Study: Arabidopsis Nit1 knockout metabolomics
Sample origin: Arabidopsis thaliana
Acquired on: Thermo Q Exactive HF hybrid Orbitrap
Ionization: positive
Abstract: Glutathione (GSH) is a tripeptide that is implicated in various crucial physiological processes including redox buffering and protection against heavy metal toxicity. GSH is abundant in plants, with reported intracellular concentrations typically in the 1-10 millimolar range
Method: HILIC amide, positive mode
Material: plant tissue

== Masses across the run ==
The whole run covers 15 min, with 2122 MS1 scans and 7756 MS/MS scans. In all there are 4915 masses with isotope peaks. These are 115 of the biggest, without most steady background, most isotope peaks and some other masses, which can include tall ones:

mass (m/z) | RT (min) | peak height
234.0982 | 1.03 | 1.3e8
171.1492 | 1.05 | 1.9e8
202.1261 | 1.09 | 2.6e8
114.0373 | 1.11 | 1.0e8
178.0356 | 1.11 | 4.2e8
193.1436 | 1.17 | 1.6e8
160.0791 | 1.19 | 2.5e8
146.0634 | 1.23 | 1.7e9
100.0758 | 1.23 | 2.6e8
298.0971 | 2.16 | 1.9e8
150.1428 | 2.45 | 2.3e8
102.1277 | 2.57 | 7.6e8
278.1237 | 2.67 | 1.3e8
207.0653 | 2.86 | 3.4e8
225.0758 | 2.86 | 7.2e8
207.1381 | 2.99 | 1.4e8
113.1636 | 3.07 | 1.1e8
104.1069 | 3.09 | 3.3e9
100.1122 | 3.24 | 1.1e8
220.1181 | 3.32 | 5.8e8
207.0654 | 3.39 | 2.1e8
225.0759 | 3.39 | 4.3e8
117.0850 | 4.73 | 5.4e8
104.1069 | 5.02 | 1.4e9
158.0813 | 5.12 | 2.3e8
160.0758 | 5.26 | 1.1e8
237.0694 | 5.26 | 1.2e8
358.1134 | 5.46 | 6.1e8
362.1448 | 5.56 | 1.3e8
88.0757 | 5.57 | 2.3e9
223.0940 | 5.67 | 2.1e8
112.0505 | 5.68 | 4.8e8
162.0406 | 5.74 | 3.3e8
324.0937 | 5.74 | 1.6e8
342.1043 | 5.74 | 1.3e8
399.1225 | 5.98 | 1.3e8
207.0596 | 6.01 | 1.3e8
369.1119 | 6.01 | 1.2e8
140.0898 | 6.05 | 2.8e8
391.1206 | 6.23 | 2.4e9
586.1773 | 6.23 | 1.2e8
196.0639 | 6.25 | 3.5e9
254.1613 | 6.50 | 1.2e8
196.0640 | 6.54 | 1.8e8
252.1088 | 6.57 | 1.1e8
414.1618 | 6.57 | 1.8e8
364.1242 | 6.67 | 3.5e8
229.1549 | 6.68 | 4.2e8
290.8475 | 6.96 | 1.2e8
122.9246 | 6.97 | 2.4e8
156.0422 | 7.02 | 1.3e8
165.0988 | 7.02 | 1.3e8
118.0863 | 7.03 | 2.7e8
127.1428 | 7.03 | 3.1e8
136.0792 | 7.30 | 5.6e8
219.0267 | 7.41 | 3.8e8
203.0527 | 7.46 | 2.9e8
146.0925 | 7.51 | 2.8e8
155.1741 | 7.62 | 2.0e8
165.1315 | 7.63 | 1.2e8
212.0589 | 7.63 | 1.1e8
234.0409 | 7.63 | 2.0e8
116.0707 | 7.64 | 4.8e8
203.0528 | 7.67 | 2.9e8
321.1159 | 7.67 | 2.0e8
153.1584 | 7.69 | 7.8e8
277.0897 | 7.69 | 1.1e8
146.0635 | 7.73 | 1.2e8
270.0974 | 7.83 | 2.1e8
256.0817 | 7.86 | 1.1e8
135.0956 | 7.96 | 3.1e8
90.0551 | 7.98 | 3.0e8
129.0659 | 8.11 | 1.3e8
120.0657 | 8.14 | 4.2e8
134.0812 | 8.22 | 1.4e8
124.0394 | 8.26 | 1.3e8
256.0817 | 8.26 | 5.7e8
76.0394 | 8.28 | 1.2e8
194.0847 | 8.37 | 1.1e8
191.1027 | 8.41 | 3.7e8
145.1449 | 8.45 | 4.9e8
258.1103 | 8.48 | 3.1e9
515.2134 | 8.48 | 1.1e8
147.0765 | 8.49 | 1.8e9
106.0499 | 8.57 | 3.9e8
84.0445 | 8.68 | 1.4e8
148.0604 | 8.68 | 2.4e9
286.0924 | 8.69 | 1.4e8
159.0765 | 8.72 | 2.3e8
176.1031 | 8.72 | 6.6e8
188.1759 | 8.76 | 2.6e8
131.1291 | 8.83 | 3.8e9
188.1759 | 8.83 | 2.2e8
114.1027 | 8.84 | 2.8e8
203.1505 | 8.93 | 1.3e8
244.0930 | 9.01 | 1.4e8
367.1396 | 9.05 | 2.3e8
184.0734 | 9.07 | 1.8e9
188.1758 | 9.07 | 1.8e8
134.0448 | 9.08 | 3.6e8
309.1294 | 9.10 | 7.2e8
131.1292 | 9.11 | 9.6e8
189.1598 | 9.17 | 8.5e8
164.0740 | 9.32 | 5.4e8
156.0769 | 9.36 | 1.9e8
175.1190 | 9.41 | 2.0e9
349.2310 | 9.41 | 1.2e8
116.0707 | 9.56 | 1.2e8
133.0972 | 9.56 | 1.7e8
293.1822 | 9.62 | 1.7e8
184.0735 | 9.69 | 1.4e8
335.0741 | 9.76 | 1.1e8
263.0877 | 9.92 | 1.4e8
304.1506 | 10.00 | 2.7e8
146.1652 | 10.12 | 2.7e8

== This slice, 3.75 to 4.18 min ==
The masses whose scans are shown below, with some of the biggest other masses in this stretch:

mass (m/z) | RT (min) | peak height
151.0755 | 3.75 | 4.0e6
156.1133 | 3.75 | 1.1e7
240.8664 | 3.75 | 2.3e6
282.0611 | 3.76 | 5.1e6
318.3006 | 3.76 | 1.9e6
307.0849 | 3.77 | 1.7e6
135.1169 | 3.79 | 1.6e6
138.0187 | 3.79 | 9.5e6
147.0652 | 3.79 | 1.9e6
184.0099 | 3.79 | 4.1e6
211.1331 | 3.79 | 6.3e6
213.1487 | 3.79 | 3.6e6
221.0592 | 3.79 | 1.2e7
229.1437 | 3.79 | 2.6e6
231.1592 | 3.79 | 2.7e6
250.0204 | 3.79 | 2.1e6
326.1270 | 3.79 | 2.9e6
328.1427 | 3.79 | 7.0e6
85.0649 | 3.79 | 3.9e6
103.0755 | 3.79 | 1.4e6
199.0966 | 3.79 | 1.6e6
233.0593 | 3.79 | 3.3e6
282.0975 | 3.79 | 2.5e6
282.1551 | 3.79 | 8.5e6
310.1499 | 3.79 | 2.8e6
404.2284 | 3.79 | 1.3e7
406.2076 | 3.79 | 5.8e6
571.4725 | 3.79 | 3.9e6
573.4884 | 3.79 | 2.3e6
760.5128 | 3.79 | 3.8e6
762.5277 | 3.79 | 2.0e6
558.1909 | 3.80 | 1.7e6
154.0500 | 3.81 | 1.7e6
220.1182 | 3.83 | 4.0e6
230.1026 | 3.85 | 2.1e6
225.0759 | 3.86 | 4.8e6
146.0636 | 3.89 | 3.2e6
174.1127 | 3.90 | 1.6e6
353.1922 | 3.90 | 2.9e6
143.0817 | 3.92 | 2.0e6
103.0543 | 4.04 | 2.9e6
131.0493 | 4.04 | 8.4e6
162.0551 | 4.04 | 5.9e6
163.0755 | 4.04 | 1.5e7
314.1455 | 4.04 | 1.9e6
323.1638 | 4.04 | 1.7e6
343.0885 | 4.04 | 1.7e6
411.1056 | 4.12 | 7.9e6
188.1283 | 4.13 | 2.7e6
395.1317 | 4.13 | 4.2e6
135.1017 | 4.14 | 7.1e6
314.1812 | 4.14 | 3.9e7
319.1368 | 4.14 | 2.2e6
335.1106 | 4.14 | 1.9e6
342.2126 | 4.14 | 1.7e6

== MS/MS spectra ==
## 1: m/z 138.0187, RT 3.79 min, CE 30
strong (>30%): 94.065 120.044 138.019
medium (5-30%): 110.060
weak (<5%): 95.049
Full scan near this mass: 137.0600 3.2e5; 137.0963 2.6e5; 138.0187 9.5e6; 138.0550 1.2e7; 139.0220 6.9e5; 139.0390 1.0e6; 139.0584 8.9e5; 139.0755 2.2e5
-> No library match. Formula: undetermined. The spectrum may be mixed.

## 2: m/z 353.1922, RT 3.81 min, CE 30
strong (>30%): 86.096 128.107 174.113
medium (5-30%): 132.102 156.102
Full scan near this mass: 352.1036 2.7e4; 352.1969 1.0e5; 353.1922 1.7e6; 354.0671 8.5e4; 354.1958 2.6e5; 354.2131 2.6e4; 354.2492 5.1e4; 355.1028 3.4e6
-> The ion is C14H29N2O8+. Likely class: Carboxylic acids and derivatives.
Annotated peaks:
- m/z 86.096 C5H12N+
- m/z 128.107 C7H14NO+
- m/z 132.102 C6H14NO2+
- m/z 156.102 C8H14NO2+
- m/z 174.113 C8H16NO3+

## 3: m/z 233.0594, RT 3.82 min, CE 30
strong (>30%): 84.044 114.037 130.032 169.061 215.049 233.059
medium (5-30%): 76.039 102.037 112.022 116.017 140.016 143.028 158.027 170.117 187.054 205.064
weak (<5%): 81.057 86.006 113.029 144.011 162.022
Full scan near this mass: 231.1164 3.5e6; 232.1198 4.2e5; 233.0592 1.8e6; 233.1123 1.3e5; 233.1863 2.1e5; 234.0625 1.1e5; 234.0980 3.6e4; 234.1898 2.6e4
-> The ion is C8H13N2O4S+. Likely class: Carboxylic acids and derivatives.
Annotated peaks:
- m/z 76.039 C2H6NO2+
- m/z 84.044 C4H6NO+
- m/z 102.037 C4H8NS+
- m/z 112.022 C5H6NS+
- m/z 114.037 C5H8NS+
- m/z 116.017 C4H6NOS+
- m/z 130.032 C5H8NOS+
- m/z 140.016 C6H6NOS+
- m/z 143.028 C5H7N2OS+
- m/z 158.027 C6H8NO2S+
- m/z 169.061 C7H9N2O3+
- m/z 187.054 C7H11N2O2S+
- m/z 205.064 C7H13N2O3S+
- m/z 215.049 C8H11N2O3S+
- m/z 233.059 C8H13N2O4S+ (precursor)

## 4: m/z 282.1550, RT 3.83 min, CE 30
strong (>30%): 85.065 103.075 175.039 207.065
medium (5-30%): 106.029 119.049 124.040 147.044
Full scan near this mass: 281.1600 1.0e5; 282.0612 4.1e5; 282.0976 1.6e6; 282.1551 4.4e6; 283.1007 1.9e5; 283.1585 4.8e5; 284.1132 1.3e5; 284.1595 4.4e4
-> Likely formula C11H20O7 ([M+NH4]+, ion C11H24NO7+).
Annotated peaks:
- m/z 85.065 C5H9O+
- m/z 103.075 C5H11O2+
- m/z 119.049 C8H7O+
- m/z 147.044 C9H7O2+

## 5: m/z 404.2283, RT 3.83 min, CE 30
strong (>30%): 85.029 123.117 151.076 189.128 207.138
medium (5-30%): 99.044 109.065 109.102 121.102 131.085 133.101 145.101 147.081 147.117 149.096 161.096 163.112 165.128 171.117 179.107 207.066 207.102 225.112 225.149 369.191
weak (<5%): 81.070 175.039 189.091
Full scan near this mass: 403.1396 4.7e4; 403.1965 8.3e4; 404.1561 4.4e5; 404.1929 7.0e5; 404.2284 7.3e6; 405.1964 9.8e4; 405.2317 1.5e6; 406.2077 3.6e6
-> Likely formula C19H30O8 ([M+NH4]+, ion C19H34NO8+).
Annotated peaks:
- m/z 81.070 C6H9+
- m/z 85.029 C4H5O2+
- m/z 99.044 C5H7O2+
- m/z 109.065 C7H9O+
- m/z 109.102 C8H13+
- m/z 121.102 C9H13+
- m/z 123.117 C9H15+
- m/z 131.085 C10H11+
- m/z 133.101 C10H13+
- m/z 145.101 C11H13+
- m/z 147.081 C10H11O+
- m/z 147.117 C11H15+
- m/z 149.096 C10H13O+
- m/z 151.076 C9H11O2+
- m/z 161.096 C11H13O+
- m/z 163.112 C11H15O+
- m/z 165.128 C11H17O+
- m/z 171.117 C13H15+
- m/z 175.039 C10H7O3+
- m/z 179.107 C11H15O2+
- m/z 189.091 C12H13O2+
- m/z 189.128 C13H17O+
- m/z 207.066 C11H11O4+
- m/z 207.102 C12H15O3+
- m/z 207.138 C13H19O2+
- m/z 225.112 C12H17O4+
- m/z 225.149 C13H21O3+
- m/z 369.191 C19H29O7+

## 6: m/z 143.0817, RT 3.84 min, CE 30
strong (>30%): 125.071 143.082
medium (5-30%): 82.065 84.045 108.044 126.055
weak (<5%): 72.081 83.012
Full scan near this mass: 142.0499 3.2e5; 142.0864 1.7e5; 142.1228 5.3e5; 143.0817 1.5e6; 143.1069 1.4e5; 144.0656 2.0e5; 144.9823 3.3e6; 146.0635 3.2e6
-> Likely formula C6H10N2O2 ([M+H]+, ion C6H11N2O2+).
Annotated peaks:
- m/z 82.065 C5H8N+
- m/z 84.045 C4H6NO+
- m/z 108.044 C6H6NO+
- m/z 125.071 C6H9N2O+
- m/z 126.055 C6H8NO2+
- m/z 143.082 C6H11N2O2+ (precursor)

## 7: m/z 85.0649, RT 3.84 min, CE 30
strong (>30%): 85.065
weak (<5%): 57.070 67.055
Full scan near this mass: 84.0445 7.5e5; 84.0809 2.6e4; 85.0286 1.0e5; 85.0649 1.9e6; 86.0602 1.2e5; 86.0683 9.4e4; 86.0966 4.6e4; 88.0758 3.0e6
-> The ion is C5H9O+.
Chance of each structure for C5H8O [M+H]+:
- 3-Methyl-2-butenal, CC(C)=CC=O, p=0.16
- pent-3-en-2-one, CC=CC(C)=O, p=0.13
- other, p=0.71
Annotated peaks:
- m/z 57.070 C4H9+
- m/z 67.055 C5H7+
- m/z 85.065 C5H9O+ (precursor)

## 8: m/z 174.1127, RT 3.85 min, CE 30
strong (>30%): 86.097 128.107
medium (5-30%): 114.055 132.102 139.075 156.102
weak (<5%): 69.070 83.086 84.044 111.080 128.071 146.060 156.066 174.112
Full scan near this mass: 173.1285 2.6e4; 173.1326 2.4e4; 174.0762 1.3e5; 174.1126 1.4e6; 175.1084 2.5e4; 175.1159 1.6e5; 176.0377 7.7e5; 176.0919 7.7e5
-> The ion is C8H16NO3+.
Annotated peaks:
- m/z 86.097 C5H12N+
- m/z 114.055 C5H8NO2+
- m/z 128.107 C7H14NO+
- m/z 132.102 C6H14NO2+
- m/z 139.075 C8H11O2+
- m/z 156.102 C8H14NO2+
- m/z 174.112 C8H16NO3+ (precursor)

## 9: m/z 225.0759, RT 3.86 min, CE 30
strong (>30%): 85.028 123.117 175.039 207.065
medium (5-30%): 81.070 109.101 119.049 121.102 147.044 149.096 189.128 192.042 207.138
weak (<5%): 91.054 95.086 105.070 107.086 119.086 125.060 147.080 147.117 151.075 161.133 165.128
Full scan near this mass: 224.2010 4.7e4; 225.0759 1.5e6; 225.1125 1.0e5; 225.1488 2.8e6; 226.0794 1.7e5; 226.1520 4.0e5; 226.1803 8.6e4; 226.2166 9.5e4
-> Sinapic acid, COc1cc(C=CC(=O)O)cc(OC)c1O or a close isomer (C11H12O5, [M+H]+).
Chance of each structure for C11H12O5 [M+H]+:
- Sinapic acid, COc1cc(C=CC(=O)O)cc(OC)c1O, p=0.49
- 3-(3-hydroxy-4,5-dimethoxyphenyl)prop-2-enoic acid, COc1cc(C=CC(=O)O)cc(O)c1OC, p=0.04
- other, p=0.47
Annotated peaks:
- m/z 81.070 C6H9+
- m/z 85.028 C4H5O2+
- m/z 109.101 C8H13+
- m/z 119.049 C8H7O+
- m/z 147.044 C9H7O2+
- m/z 175.039 C10H7O3+
- m/z 207.065 C11H11O4+

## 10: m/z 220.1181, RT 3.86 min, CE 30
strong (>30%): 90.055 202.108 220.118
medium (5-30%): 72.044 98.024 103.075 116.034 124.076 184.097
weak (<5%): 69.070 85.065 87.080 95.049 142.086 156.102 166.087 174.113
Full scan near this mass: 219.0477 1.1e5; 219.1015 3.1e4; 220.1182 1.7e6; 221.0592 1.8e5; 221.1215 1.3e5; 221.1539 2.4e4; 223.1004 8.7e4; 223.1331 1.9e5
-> Neutral formula C9H17NO5 ([M+H]+); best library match pantothenic acid, SMILES CC(C)(CO)C(O)C(=O)NCCC(=O)O. No standard was run, so an isomer is possible.
Annotated peaks:
- m/z 69.070 C5H9+
- m/z 72.044 C3H6NO+
- m/z 85.065 C5H9O+
- m/z 87.080 C5H11O+
- m/z 90.055 C3H8NO2+
- m/z 95.049 C6H7O+
- m/z 98.024 C4H4NO2+
- m/z 103.075 C5H11O2+ (*C(O)C(C)(C)CO)
- m/z 116.034 C4H6NO3+ (*C(=O)NCCC(=O)O)
- m/z 124.076 C7H10NO+
- m/z 142.086 C7H12NO2+
- m/z 156.102 C8H14NO2+
- m/z 166.087 C9H12NO2+
- m/z 174.113 C8H16NO3+
- m/z 184.097 C9H14NO3+
- m/z 202.108 C9H16NO4+
- m/z 220.118 C9H18NO5+ (precursor)

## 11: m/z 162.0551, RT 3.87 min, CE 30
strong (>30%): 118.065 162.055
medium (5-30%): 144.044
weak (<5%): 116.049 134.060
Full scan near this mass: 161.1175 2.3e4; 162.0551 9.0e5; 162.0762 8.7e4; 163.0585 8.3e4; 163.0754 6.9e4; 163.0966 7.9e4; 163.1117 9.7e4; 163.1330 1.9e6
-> Level 2: Indole-3-carboxylic acid | C9H7NO2 | [M+H]+ | O=C(O)c1c[nH]c2ccccc12 Stereochemistry is not determined.
Annotated peaks:
- m/z 116.049 C8H6N+
- m/z 118.065 C8H8N+
- m/z 134.060 C8H8NO+
- m/z 144.044 C9H6NO+
- m/z 162.055 C9H8NO2+ (precursor)

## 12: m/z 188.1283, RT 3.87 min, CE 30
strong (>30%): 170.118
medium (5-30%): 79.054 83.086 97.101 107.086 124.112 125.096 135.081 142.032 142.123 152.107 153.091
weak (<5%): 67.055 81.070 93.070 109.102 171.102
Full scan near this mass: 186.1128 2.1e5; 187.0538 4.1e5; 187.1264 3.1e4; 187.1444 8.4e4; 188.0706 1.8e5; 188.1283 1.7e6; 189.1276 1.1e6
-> Likely formula C9H17NO3 ([M+H]+, ion C9H18NO3+). Likely class: Fatty Acyls.
Chance of each structure for C9H17NO3 [M+H]+:
- 9-amino-9-oxononanoic acid, NC(=O)CCCCCCCC(=O)O, p=0.35
- 8-amino-7-oxononanoic acid, CC(N)C(=O)CCCCCC(=O)O, p=0.07
- 8-amino-2-methyl-8-oxooctanoic acid, CC(CCCCCC(N)=O)C(=O)O, p=0.05
- other, p=0.53
Annotated peaks:
- m/z 67.055 C5H7+
- m/z 79.054 C6H7+
- m/z 83.086 C6H11+
- m/z 93.070 C7H9+
- m/z 97.101 C7H13+
- m/z 107.086 C8H11+
- m/z 124.112 C8H14N+
- m/z 125.096 C8H13O+
- m/z 135.081 C9H11O+
- m/z 142.123 C8H16NO+
- m/z 152.107 C9H14NO+
- m/z 153.091 C9H13O2+
- m/z 170.118 C9H16NO2+

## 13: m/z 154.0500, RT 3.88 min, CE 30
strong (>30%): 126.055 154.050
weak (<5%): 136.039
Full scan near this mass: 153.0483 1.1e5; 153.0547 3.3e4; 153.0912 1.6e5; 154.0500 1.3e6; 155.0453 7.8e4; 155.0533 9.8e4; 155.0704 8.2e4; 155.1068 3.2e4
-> Likely formula C7H7NO3 ([M+H]+, ion C7H8NO3+).
Annotated peaks:
- m/z 126.055 C6H8NO2+
- m/z 136.039 C7H6NO2+
- m/z 154.050 C7H8NO3+ (precursor)

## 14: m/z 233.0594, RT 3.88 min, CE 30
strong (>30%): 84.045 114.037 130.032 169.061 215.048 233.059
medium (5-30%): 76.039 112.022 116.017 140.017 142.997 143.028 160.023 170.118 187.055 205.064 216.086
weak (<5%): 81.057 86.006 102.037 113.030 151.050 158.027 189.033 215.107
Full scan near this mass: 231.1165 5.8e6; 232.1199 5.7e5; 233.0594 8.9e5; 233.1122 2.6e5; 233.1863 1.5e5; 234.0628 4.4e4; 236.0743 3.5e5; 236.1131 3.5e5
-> The ion is C8H13N2O4S+. Likely class: Carboxylic acids and derivatives.
Annotated peaks:
- m/z 76.039 C2H6NO2+
- m/z 84.045 C4H6NO+
- m/z 112.022 C5H6NS+
- m/z 114.037 C5H8NS+
- m/z 116.017 C4H6NOS+
- m/z 130.032 C5H8NOS+
- m/z 140.017 C6H6NOS+
- m/z 143.028 C5H7N2OS+
- m/z 158.027 C6H8NO2S+
- m/z 169.061 C7H9N2O3+
- m/z 187.055 C7H11N2O2S+
- m/z 205.064 C7H13N2O3S+
- m/z 215.048 C8H11N2O3S+
- m/z 233.059 C8H13N2O4S+ (precursor)

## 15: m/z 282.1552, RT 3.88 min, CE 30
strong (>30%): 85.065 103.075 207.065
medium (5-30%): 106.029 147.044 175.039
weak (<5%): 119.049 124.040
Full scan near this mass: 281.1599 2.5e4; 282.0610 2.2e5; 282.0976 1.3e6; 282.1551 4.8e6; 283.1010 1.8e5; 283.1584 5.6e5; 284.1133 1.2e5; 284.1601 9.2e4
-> Likely formula C11H20O7 ([M+NH4]+, ion C11H24NO7+).
Annotated peaks:
- m/z 85.065 C5H9O+
- m/z 103.075 C5H11O2+
- m/z 119.049 C8H7O+
- m/z 147.044 C9H7O2+

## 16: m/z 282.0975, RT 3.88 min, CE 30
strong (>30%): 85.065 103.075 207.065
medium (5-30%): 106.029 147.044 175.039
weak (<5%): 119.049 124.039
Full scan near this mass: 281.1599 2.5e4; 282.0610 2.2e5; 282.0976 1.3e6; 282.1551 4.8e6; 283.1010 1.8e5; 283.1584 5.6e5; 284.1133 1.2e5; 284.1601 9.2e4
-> The ion is C13H16NO6+.
Annotated peaks:
- m/z 85.065 C5H9O+
- m/z 103.075 C5H11O2+
- m/z 106.029 C6H4NO+
- m/z 147.044 C9H7O2+
- m/z 175.039 C10H7O3+
- m/z 207.065 C11H11O4+

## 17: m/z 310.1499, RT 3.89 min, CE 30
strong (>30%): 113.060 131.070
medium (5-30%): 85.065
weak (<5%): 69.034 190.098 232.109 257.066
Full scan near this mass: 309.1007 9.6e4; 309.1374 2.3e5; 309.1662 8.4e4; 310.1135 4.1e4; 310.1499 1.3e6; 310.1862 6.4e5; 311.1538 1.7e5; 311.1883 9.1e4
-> Likely formula C12H20O8 ([M+NH4]+, ion C12H24NO8+).
Annotated peaks:
- m/z 69.034 C4H5O+
- m/z 85.065 C5H9O+
- m/z 113.060 C6H9O2+
- m/z 131.070 C6H11O3+

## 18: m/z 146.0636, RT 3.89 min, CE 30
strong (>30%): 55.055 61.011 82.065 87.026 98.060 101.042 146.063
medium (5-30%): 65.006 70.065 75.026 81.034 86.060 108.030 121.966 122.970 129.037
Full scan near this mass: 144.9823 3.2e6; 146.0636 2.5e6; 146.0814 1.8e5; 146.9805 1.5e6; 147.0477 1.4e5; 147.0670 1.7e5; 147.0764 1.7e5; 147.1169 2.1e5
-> The ion is C6H12NOS+. Likely class: Sulfoxides.
Annotated peaks:
- m/z 55.055 C4H7+
- m/z 61.011 C2H5S+
- m/z 65.006 CH5OS+
- m/z 70.065 C4H8N+
- m/z 75.026 C3H7S+
- m/z 81.034 C5H5O+
- m/z 82.065 C5H8N+
- m/z 86.060 C4H8NO+
- m/z 87.026 C4H7S+
- m/z 98.060 C5H8NO+
- m/z 101.042 C5H9S+
- m/z 129.037 C6H9OS+
- m/z 146.063 C6H12NOS+ (precursor)

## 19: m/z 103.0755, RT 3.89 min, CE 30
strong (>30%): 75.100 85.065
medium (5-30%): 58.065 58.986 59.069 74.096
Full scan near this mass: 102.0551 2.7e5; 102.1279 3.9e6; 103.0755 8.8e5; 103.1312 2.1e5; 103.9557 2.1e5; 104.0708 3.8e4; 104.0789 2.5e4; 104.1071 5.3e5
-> Likely formula C5H10O2 ([M+H]+, ion C5H11O2+).
Annotated peaks:
- m/z 85.065 C5H9O+

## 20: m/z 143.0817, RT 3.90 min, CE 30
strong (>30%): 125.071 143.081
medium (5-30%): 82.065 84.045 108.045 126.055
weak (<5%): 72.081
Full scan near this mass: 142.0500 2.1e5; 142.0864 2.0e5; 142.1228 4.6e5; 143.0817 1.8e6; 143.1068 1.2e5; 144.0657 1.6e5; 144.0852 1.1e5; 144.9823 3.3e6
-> Likely formula C6H10N2O2 ([M+H]+, ion C6H11N2O2+).
Annotated peaks:
- m/z 82.065 C5H8N+
- m/z 84.045 C4H6NO+
- m/z 108.045 C6H6NO+
- m/z 125.071 C6H9N2O+
- m/z 126.055 C6H8NO2+
- m/z 143.081 C6H11N2O2+ (precursor)

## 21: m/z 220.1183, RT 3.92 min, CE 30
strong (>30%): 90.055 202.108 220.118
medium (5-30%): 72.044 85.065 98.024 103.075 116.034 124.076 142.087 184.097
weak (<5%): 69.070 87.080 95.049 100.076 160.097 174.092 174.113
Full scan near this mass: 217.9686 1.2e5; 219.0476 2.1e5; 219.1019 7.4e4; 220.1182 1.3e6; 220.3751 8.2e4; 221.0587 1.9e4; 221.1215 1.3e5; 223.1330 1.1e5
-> Neutral formula C9H17NO5 ([M+H]+); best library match pantothenic acid, SMILES CC(C)(CO)C(O)C(=O)NCCC(=O)O. Isomers are not excluded. Belongs to Organic oxygen compounds / Organooxygen compounds.
Annotated peaks:
- m/z 69.070 C5H9+
- m/z 72.044 C3H6NO+
- m/z 85.065 C5H9O+
- m/z 87.080 C5H11O+
- m/z 90.055 C3H8NO2+
- m/z 95.049 C6H7O+
- m/z 98.024 C4H4NO2+
- m/z 103.075 C5H11O2+ (*C(O)C(C)(C)CO)
- m/z 116.034 C4H6NO3+ (*C(=O)NCCC(=O)O)
- m/z 124.076 C7H10NO+
- m/z 142.087 C7H12NO2+
- m/z 160.097 C7H14NO3+ (*CNC(=O)C(O)C(C)(C)CO)
- m/z 174.113 C8H16NO3+
- m/z 184.097 C9H14NO3+
- m/z 202.108 C9H16NO4+
- m/z 220.118 C9H18NO5+ (precursor)

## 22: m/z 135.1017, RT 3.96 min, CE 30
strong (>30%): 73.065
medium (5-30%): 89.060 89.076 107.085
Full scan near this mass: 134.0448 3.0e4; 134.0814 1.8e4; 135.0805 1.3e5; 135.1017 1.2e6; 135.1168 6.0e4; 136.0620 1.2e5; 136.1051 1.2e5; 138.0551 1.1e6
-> The ion is C6H15O3+. Possibly formed in the source.
Annotated peaks:
- m/z 73.065 C4H9O+
- m/z 89.060 C4H9O2+

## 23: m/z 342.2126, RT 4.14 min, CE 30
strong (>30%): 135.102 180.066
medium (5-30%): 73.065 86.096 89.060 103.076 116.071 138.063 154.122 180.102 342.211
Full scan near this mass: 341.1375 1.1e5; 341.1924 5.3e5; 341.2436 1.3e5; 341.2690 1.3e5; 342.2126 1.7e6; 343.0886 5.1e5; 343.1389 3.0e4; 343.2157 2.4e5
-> Ion formula probably C14H32NO8+.
Chance of each structure for C14H31NO8 [M+H]+:
- NOCCOCCOCCOCCOCCOCCOCCO, p=0.16
- other, p=0.84
Annotated peaks:
- m/z 73.065 C4H9O+
- m/z 86.096 C5H12N+
- m/z 89.060 C4H9O2+
- m/z 103.076 C5H11O2+
- m/z 116.071 C5H10NO2+
- m/z 135.102 C6H15O3+
- m/z 154.122 C9H16NO+
- m/z 180.066 C9H10NO3+
- m/z 180.102 C10H14NO2+
- m/z 342.211 C14H32NO8+ (precursor)

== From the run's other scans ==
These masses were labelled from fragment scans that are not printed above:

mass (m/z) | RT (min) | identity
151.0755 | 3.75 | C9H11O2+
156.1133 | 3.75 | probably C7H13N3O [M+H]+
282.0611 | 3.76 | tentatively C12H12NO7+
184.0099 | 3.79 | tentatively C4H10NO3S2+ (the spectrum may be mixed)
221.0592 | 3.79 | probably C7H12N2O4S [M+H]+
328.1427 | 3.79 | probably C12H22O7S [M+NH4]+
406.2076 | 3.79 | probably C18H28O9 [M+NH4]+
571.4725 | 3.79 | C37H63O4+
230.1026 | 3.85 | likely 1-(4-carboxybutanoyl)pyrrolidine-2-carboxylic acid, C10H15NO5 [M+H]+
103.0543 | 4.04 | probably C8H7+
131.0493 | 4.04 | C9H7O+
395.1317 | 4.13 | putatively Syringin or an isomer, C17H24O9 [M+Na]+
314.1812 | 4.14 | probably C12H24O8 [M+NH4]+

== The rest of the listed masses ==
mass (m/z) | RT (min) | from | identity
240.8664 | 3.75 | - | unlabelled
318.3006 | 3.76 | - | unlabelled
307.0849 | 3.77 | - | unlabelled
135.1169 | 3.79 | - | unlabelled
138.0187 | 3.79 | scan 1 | unlabelled
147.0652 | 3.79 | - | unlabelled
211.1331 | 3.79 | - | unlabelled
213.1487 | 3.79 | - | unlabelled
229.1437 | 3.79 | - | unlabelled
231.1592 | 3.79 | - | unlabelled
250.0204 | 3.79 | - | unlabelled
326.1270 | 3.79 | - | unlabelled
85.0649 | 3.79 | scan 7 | C5H9O+
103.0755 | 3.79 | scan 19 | probably C5H10O2 [M+H]+
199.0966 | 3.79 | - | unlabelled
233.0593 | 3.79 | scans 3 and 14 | C8H13N2O4S+
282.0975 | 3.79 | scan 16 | C13H16NO6+
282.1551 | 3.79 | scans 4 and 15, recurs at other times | probably C11H20O7 [M+NH4]+ (perhaps background, or a peak's tail)
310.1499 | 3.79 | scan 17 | probably C12H20O8 [M+NH4]+
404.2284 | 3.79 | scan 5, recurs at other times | probably C19H30O8 [M+NH4]+ (perhaps background, or a peak's tail)
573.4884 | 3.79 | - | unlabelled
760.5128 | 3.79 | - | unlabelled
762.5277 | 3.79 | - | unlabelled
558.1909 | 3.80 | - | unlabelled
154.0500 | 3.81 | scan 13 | probably C7H7NO3 [M+H]+
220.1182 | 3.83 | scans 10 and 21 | putatively pantothenic acid, C9H17NO5 [M+H]+
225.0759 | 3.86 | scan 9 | Sinapic acid or an isomer, C11H12O5 [M+H]+
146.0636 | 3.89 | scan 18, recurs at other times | C6H12NOS+ (perhaps background, or a peak's tail)
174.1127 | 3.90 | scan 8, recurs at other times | C8H16NO3+ (perhaps background, or a peak's tail)
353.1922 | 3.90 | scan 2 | C14H29N2O8+
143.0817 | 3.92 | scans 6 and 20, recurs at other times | probably C6H10N2O2 [M+H]+ (perhaps background, or a peak's tail)
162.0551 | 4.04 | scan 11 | putatively Indole-3-carboxylic acid, C9H7NO2 [M+H]+
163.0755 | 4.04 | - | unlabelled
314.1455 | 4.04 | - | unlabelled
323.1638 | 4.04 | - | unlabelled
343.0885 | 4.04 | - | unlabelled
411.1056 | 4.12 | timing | probably [M+K]+ of the molecule that gives 395.1317 (putatively Syringin or an isomer)
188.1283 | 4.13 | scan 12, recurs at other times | probably C9H17NO3 [M+H]+ (perhaps background, or a peak's tail)
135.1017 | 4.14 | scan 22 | C6H15O3+
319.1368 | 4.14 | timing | probably [M+Na]+ of the molecule that gives 314.1812 (C12H24O8)
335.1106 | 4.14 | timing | probably [M+K]+ of the molecule that gives 314.1812 (C12H24O8)
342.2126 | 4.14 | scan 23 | tentatively C14H32NO8+

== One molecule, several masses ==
- At 4.13 min, 2 masses probably come from one molecule, putatively Syringin or an isomer (C17H24O9): 395.1317 [M+Na]+ and 411.1056 [M+K]+.
- At 4.14 min, 3 masses probably come from one molecule, C12H24O8: 314.1812 [M+NH4]+, 319.1368 [M+Na]+ and 335.1106 [M+K]+.